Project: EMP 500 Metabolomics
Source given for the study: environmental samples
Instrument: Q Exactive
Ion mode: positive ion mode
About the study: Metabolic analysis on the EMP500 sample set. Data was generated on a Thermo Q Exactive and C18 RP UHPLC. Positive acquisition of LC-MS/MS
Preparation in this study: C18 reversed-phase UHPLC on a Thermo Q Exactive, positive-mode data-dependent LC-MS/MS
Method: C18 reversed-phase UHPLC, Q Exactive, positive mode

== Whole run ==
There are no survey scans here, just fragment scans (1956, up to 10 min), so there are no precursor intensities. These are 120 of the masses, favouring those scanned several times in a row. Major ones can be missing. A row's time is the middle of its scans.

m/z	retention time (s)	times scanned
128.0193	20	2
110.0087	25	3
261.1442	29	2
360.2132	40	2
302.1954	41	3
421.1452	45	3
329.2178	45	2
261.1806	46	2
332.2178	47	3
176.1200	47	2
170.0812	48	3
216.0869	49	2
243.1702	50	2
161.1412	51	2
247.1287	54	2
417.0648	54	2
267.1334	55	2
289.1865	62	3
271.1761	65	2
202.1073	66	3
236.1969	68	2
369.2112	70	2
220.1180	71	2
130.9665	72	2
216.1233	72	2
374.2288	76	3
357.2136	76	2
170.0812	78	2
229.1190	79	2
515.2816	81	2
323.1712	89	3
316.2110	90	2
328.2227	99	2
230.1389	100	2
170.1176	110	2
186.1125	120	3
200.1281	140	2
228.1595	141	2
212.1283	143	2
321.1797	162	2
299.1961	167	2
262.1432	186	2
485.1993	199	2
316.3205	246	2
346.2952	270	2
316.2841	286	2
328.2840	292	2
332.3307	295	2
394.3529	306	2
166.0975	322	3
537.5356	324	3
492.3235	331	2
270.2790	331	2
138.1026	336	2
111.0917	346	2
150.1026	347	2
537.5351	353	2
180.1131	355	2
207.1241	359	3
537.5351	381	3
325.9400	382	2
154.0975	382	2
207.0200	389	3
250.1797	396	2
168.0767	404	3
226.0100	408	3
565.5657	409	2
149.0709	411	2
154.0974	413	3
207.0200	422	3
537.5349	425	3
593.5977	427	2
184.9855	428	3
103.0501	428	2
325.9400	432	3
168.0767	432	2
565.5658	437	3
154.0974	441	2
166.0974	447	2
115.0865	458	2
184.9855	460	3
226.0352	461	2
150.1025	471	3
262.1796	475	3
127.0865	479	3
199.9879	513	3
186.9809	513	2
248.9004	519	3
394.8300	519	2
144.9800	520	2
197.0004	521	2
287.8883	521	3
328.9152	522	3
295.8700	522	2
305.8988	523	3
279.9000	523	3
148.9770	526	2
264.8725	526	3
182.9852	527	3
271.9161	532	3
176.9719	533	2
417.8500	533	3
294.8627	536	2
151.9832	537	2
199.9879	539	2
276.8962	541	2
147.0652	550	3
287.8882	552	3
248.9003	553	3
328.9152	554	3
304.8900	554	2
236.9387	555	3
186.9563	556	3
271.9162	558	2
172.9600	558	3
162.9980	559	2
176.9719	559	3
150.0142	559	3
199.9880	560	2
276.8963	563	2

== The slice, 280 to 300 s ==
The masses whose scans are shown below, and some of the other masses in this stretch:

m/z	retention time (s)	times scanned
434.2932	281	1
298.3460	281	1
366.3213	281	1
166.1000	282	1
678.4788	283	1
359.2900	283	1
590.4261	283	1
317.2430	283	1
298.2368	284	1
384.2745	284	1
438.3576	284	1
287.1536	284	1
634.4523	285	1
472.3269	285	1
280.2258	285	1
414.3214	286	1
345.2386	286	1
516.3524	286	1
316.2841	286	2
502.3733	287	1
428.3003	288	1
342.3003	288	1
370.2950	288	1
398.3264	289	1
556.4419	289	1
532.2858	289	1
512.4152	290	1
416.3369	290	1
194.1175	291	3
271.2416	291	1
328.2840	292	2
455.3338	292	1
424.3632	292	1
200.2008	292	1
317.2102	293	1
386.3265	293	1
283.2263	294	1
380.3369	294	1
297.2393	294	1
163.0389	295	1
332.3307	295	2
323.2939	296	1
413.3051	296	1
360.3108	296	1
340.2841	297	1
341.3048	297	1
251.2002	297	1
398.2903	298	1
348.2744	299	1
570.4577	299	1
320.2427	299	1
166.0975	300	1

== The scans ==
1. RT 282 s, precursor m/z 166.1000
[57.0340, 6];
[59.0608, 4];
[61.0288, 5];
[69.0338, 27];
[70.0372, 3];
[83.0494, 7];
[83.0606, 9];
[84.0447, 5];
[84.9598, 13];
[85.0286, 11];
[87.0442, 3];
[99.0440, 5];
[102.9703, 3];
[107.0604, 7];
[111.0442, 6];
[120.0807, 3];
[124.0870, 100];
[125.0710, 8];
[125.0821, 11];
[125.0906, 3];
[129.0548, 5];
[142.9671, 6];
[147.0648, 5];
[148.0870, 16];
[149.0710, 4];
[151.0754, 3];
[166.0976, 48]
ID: Low-mass fragments fit 111.0442 C6H7O2+. No formula scored well. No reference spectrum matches.

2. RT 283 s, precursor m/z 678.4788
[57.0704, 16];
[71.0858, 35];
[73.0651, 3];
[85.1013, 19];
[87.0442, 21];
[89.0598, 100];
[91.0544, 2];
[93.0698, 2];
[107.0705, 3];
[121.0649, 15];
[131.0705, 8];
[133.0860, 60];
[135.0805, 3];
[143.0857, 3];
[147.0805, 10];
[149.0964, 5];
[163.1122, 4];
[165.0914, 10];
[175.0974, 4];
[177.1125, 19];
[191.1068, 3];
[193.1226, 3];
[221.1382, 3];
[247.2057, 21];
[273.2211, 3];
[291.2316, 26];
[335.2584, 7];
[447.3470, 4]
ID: [M+NH4]+ of C35H64O11; a weak lead is CCCCCCCCCc1ccc(OCCOCCOCCOCCOCCOCCOCCOCCOCCOCCO)cc1 or something close to it. Likely class: Phenol ethers.
Chance of each structure for C35H64O11 [M+NH4]+:
- 0.18 CCCCCCCCCc1ccc(OCCOCCOCCOCCOCCOCCOCCOCCOCCOCCO)cc1
- 0.14 CCCCCCC(C)(C)c1ccc(OCCOCCOCCOCCOCCOCCOCCOCCOCCOCCO)cc1
- 0.06 CC(C)CC(C)CC(C)c1ccc(OCCOCCOCCOCCOCCOCCOCCOCCOCCOCCO)cc1
- 0.62 other

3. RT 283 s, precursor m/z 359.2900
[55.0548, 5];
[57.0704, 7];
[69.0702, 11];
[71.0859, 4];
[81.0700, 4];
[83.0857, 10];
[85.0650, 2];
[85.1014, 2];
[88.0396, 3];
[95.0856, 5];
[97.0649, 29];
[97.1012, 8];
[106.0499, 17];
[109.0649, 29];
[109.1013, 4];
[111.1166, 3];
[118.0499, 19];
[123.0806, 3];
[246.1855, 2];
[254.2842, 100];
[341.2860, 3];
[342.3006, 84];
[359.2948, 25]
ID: Low-mass fragments fit 118.0499 C4H8NO3+, 109.0649 C7H9O+, 106.0499 C3H8NO3+, 97.0649 C6H9O+, 69.0702 C5H9+. No formula scored well. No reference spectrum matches.

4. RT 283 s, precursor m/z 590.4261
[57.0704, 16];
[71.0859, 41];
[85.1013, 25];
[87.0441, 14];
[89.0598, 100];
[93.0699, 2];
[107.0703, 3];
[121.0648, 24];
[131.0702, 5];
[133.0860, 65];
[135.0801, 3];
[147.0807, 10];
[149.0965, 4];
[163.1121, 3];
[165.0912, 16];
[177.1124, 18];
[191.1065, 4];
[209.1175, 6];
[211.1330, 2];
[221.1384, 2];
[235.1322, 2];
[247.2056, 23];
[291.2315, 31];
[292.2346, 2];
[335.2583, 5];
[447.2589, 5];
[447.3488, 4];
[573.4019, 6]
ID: Assigned product ions: 291.2315 C19H31O2+, 247.2056 C17H27O+, 121.0648 C8H9O+, 85.1013 C6H13+, 71.0859 C5H11+, 57.0704 C4H9+. [M+NH4]+ of C31H56O9; a weak lead is CCCCCCCCCc1ccc(OCCOCCOCCOCCOCCOCCOCCOCCO)cc1 or something close to it.
Chance of each structure for C31H56O9 [M+NH4]+:
- 0.30 CCCCCCCCCc1ccc(OCCOCCOCCOCCOCCOCCOCCOCCO)cc1
- 0.20 CCCCCCC(C)(C)c1ccc(OCCOCCOCCOCCOCCOCCOCCOCCO)cc1
- 0.50 other

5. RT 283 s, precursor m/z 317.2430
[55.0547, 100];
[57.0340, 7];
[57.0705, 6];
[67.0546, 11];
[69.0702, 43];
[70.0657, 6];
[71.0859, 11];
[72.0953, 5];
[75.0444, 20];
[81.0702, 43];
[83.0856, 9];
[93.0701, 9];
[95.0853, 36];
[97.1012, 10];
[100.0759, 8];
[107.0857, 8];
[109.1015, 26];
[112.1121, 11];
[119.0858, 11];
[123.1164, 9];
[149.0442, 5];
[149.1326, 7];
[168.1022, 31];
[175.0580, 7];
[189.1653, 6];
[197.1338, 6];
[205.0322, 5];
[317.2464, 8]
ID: Low-mass fragments fit 109.1015 C8H13+, 95.0853 C7H11+, 81.0702 C6H9+, 69.0702 C5H9+, 55.0547 C4H7+. Tentative formulas, best first: C16H33N2O4+, score 0.59. Top candidate: [M+H]+ of C16H32N2O4. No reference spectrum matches.

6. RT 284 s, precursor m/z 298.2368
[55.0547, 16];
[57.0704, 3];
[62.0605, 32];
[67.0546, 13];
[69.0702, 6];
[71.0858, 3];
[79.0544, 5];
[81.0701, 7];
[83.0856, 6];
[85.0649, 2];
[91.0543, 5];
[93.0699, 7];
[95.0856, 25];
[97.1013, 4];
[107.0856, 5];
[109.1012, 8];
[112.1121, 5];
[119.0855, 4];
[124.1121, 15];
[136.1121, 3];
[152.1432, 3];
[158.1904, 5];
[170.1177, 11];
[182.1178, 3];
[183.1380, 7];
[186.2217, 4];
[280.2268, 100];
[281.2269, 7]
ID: Fragment formulas: 280.2268 C17H30NO2+, 95.0856 C7H11+, 62.0605 C2H8NO+. Ion formula C17H32NO3+; adduct and structure open. May be an in-source fragment.

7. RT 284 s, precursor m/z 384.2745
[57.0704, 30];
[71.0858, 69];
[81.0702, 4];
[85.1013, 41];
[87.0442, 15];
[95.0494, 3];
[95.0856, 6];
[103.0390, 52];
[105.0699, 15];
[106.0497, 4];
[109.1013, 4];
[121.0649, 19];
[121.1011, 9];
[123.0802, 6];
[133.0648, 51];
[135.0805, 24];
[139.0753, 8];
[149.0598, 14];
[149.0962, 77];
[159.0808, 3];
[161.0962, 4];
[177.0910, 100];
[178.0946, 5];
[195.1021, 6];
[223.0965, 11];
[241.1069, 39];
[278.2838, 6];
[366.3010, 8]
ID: Assigned product ions: 177.0910 C11H13O2+, 149.0962 C10H13O+, 103.0390 C4H7O3+, 71.0858 C5H11+. Likely formula C21H34O5 ([M+NH4]+, ion C21H38NO5+).

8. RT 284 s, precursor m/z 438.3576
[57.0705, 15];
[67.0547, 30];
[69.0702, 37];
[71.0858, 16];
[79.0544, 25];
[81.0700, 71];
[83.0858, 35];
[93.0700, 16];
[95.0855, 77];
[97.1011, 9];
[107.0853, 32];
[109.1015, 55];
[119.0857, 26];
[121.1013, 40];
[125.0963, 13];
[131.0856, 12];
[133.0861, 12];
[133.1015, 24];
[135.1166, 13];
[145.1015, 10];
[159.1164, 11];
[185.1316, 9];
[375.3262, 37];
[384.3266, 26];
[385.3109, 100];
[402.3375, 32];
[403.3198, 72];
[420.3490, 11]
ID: Ion formula C26H48NO4+; adduct and structure open.

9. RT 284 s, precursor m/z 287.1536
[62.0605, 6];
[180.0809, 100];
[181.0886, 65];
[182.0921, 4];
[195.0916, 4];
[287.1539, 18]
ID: Likely formula C20H18N2 ([M+H]+, ion C20H19N2+).

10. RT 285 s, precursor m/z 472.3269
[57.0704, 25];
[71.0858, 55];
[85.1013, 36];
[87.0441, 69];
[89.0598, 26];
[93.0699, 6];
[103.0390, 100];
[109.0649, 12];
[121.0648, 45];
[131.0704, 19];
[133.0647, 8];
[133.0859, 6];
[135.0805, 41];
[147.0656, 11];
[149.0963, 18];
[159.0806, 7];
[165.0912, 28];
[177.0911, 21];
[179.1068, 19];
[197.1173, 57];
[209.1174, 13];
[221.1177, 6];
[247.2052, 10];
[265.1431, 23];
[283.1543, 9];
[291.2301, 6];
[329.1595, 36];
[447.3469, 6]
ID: [M+NH4]+ of C25H42O7; a weak lead is CCCCCCCCCc1ccc(OCCOCCOCCOCCOCC(=O)O)cc1 or something close to it.
Chance of each structure for C25H42O7 [M+NH4]+:
- 0.21 CCCCCCCCCc1ccc(OCCOCCOCCOCCOCC(=O)O)cc1
- 0.09 CCC(C)CCC(CC)c1ccc(OCCOCCOCCOCCOCC(=O)O)cc1
- 0.05 CCCCCCC(C)(C)c1ccc(OCCOCCOCCOCCOCC(=O)O)cc1 (in silico)
- 0.65 other

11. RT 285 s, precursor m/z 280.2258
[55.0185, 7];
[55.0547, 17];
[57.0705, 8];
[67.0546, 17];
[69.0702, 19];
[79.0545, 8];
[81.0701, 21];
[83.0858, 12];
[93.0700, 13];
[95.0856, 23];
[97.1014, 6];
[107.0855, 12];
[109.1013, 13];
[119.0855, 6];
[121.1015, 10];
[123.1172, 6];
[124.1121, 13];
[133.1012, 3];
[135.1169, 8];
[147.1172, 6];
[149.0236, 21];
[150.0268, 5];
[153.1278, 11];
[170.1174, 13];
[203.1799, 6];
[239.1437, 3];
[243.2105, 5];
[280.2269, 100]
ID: Ion formula probably C17H30NO2+. Another ion of the same compound would help confirm this.

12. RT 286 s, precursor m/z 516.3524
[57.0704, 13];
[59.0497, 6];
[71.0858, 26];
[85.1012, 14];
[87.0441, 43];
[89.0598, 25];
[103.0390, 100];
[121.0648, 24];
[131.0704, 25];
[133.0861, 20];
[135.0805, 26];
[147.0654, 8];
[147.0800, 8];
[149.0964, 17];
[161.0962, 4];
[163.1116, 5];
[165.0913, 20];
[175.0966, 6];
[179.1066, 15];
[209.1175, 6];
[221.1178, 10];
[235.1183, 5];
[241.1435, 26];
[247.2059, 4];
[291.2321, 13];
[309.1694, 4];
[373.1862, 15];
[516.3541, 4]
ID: [M+NH4]+ of C27H46O8; a weak lead is CCCCCCCCCc1ccc(OCCOCCOCCOCCOCCOCC(=O)O)cc1 or something close to it.
Chance of each structure for C27H46O8 [M+NH4]+:
- 0.34 CCCCCCCCCc1ccc(OCCOCCOCCOCCOCCOCC(=O)O)cc1
- 0.03 CCCCCCC(C)(C)c1ccc(OCCOCCOCCOCCOCCOCC(=O)O)cc1 (in silico)
- 0.63 other

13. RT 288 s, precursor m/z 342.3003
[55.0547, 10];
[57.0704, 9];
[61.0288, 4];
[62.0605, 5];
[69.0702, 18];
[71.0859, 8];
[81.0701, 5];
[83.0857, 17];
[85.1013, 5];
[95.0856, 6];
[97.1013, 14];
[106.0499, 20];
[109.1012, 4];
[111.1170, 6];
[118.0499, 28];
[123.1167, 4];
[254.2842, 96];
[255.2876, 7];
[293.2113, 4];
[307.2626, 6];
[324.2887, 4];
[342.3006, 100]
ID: Peaks explained: 254.2842 C17H36N+, 118.0499 C4H8NO3+. Ion formula C20H40NO3+; adduct and structure open.

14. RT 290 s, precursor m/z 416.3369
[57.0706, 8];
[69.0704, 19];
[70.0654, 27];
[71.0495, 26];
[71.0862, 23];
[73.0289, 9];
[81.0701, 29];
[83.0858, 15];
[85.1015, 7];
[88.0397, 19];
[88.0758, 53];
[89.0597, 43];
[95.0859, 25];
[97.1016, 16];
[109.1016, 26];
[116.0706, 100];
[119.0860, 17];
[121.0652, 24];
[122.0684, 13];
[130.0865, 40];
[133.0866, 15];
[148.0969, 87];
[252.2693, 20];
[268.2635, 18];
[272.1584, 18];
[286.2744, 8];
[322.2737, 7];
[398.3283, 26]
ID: Likely formula C23H45NO5 ([M+H]+, ion C23H46NO5+).

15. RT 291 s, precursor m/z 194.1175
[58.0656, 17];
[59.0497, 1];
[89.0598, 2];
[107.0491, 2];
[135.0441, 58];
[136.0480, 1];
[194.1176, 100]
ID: Losses from the precursor: C3H9N to 135.0441. Likely formula C11H16NO2 ([M]+, ion C11H16NO2+).
Chance of each structure for C11H16NO2 [M]+:
- 0.57 (4-carboxyphenyl)methyl-trimethylazanium, C[N+](C)(C)Cc1ccc(C(=O)O)cc1
- 0.06 (3-carboxyphenyl)methyl-trimethylazanium, C[N+](C)(C)Cc1cccc(C(=O)O)c1
- 0.37 other

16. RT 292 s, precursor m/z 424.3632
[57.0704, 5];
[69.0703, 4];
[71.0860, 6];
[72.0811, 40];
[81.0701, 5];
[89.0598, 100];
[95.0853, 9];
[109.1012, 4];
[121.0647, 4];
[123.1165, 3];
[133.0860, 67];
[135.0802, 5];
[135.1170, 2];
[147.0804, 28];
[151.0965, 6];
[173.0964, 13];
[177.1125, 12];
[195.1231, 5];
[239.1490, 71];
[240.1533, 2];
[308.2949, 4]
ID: Ion formula C22H50NO6+; adduct and structure open. Likely class: Organooxygen compounds.

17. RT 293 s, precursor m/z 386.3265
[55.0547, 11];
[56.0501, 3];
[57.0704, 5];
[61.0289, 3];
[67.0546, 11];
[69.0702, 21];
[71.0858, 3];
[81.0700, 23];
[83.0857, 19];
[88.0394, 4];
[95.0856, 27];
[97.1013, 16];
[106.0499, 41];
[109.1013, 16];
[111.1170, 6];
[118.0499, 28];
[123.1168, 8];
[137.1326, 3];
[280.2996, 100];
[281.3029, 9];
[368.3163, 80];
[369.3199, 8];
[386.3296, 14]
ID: Assigned product ions: 368.3163 C22H42NO3+, 280.2996 C19H38N+, 118.0499 C4H8NO3+, 106.0499 C3H8NO3+, 95.0856 C7H11+, 81.0700 C6H9+. Ion formula C22H44NO4+; adduct and structure open.

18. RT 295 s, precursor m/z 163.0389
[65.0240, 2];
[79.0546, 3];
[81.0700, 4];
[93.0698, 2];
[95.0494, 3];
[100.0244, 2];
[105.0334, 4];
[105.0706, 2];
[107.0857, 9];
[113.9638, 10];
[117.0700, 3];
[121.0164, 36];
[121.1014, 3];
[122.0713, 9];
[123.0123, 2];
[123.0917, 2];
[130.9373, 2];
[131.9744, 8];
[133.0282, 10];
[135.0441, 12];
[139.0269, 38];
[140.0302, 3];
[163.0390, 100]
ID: Losses from the precursor: CO to 135.0441, CH2O to 133.0282. Assigned ions: 135.0441 C8H7O2+, 133.0282 C8H5O2+, 105.0334 C7H5O+, 79.0546 C6H7+. Ion formula probably C9H7O3+.

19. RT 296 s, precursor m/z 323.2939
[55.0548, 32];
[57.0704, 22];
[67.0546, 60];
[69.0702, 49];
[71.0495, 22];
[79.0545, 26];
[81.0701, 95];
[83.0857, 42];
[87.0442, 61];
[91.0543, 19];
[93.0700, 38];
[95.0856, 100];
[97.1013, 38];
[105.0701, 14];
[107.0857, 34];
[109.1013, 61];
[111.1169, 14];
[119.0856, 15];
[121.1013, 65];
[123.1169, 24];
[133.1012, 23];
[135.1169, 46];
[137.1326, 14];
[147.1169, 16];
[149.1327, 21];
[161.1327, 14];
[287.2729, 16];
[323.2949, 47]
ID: Ion formula C21H39O2+; adduct and structure open. Likely class: Fatty Acyls.

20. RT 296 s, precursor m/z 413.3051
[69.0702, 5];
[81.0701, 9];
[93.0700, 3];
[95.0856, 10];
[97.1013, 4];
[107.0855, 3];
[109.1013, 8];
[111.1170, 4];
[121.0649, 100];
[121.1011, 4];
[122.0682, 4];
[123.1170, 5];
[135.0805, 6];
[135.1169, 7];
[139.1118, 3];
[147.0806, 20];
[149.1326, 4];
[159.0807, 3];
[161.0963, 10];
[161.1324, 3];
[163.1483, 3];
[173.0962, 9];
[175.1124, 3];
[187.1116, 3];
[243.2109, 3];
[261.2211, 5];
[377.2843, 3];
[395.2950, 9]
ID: Fragments: 147.0806 C10H11O+, 121.0649 C8H9O+. Ion formula C27H41O3+; adduct and structure open. Likely class: Steroids and steroid derivatives.

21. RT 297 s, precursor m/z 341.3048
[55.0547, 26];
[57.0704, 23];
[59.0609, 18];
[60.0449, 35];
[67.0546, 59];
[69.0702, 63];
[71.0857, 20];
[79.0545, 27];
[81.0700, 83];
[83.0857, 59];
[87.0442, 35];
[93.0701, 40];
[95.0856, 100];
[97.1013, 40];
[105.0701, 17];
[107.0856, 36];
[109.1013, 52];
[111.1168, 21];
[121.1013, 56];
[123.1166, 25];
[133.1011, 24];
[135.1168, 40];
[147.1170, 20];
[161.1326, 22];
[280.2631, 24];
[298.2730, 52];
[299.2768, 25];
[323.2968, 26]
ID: Fragment formulas: 121.1013 C9H13+, 95.0856 C7H11+, 83.0857 C6H11+, 81.0700 C6H9+, 69.0702 C5H9+, 67.0546 C5H7+. Likely formula C21H40O3 ([M+H]+, ion C21H41O3+).
Chance of each structure for C21H40O3 [M+H]+:
- 0.22 1,2-dihydroxyhenicos-12-en-4-one, CCCCCCCCC=CCCCCCCCC(=O)CC(O)CO
- 0.78 other

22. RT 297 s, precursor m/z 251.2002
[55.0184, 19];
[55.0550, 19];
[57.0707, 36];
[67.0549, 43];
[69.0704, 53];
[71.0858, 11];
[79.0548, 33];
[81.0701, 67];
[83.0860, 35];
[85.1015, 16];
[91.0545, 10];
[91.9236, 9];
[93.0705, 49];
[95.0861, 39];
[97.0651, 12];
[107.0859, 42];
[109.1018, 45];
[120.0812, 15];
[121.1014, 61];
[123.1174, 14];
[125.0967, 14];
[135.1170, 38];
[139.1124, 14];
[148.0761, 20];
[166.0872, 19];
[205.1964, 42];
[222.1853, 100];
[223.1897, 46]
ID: Low-mass fragments fit 121.1014 C9H13+, 109.1018 C8H13+, 93.0705 C7H9+, 81.0701 C6H9+, 69.0704 C5H9+. No formula scored well. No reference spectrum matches.

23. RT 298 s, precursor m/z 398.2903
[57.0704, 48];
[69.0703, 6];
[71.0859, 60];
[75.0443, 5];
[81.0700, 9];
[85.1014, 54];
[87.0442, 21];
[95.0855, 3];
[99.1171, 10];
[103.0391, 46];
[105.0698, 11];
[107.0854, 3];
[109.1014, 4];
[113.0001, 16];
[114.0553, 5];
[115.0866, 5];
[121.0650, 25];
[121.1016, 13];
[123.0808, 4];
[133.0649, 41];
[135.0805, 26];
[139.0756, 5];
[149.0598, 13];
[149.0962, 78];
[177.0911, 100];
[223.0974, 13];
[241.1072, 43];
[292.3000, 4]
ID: Ion formula probably C22H40NO5+. Another ion of the same compound would help confirm this.

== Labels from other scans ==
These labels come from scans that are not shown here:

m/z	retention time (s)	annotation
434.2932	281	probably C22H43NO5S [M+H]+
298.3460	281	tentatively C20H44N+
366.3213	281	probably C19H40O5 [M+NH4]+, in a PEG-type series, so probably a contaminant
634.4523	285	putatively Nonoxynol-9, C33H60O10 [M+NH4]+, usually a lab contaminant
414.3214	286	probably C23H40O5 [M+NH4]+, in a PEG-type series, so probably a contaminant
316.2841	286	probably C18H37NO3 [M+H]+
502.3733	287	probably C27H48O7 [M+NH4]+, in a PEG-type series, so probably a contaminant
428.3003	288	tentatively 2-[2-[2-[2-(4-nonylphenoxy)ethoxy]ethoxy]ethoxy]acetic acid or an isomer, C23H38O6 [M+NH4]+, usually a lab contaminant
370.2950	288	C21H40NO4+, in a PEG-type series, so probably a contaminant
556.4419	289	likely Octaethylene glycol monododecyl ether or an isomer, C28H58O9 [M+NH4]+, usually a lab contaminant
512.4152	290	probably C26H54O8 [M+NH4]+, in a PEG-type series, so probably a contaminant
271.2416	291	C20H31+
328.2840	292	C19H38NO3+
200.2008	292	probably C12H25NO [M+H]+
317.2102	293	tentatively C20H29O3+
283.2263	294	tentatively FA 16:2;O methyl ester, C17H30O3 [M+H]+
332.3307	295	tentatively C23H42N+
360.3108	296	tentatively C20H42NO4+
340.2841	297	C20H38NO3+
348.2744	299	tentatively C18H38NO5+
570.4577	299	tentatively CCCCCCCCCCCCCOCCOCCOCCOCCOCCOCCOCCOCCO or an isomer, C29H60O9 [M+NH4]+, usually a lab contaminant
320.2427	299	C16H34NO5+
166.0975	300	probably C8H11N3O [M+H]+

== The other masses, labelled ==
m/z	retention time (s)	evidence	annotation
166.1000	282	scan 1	not assigned
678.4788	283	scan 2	tentatively CCCCCCCCCc1ccc(OCCOCCOCCOCCOCCOCCOCCOCCOCCOCCO)cc1 or an isomer, C35H64O11 [M+NH4]+, usually a lab contaminant
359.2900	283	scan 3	not assigned
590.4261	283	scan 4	tentatively CCCCCCCCCc1ccc(OCCOCCOCCOCCOCCOCCOCCOCCO)cc1 or an isomer, C31H56O9 [M+NH4]+, usually a lab contaminant
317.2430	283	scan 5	not assigned
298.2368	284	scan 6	C17H32NO3+
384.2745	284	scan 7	probably C21H34O5 [M+NH4]+
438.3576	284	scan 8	C26H48NO4+
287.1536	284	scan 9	probably C20H18N2 [M+H]+
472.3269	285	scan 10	tentatively CCCCCCCCCc1ccc(OCCOCCOCCOCCOCC(=O)O)cc1 or an isomer, C25H42O7 [M+NH4]+, usually a lab contaminant
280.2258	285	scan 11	tentatively C17H30NO2+
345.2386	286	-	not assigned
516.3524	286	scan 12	tentatively CCCCCCCCCc1ccc(OCCOCCOCCOCCOCCOCC(=O)O)cc1 or an isomer, C27H46O8 [M+NH4]+, usually a lab contaminant
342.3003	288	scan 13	C20H40NO3+
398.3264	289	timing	probably [M+H-H2O]+ of the molecule that gives 416.3369 (C23H45NO5)
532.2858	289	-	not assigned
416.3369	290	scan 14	probably C23H45NO5 [M+H]+
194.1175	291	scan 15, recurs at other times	probably C11H16NO2 [M]+ (perhaps background, or a peak's tail)
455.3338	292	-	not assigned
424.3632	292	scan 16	C22H50NO6+, in a PEG-type series, so probably a contaminant
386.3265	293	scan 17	C22H44NO4+
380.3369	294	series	probably a PEG-type polymer or detergent, one of a series with steps of C2H4O
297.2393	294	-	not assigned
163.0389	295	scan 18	tentatively C9H7O3+
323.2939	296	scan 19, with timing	probably [M+H-H2O]+ of the molecule that gives 341.3048 (C21H40O3)
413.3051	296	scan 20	C27H41O3+
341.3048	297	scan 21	probably C21H40O3 [M+H]+
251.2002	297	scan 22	not assigned
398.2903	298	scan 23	tentatively C22H40NO5+

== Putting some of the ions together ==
- At 290 s, 2 masses probably come from one molecule, C23H45NO5: 416.3369 [M+H]+ and 398.3264 [M+H-H2O]+.
- At 297 s, 2 masses probably come from one molecule, C21H40O3: 341.3048 [M+H]+ and 323.2939 [M+H-H2O]+.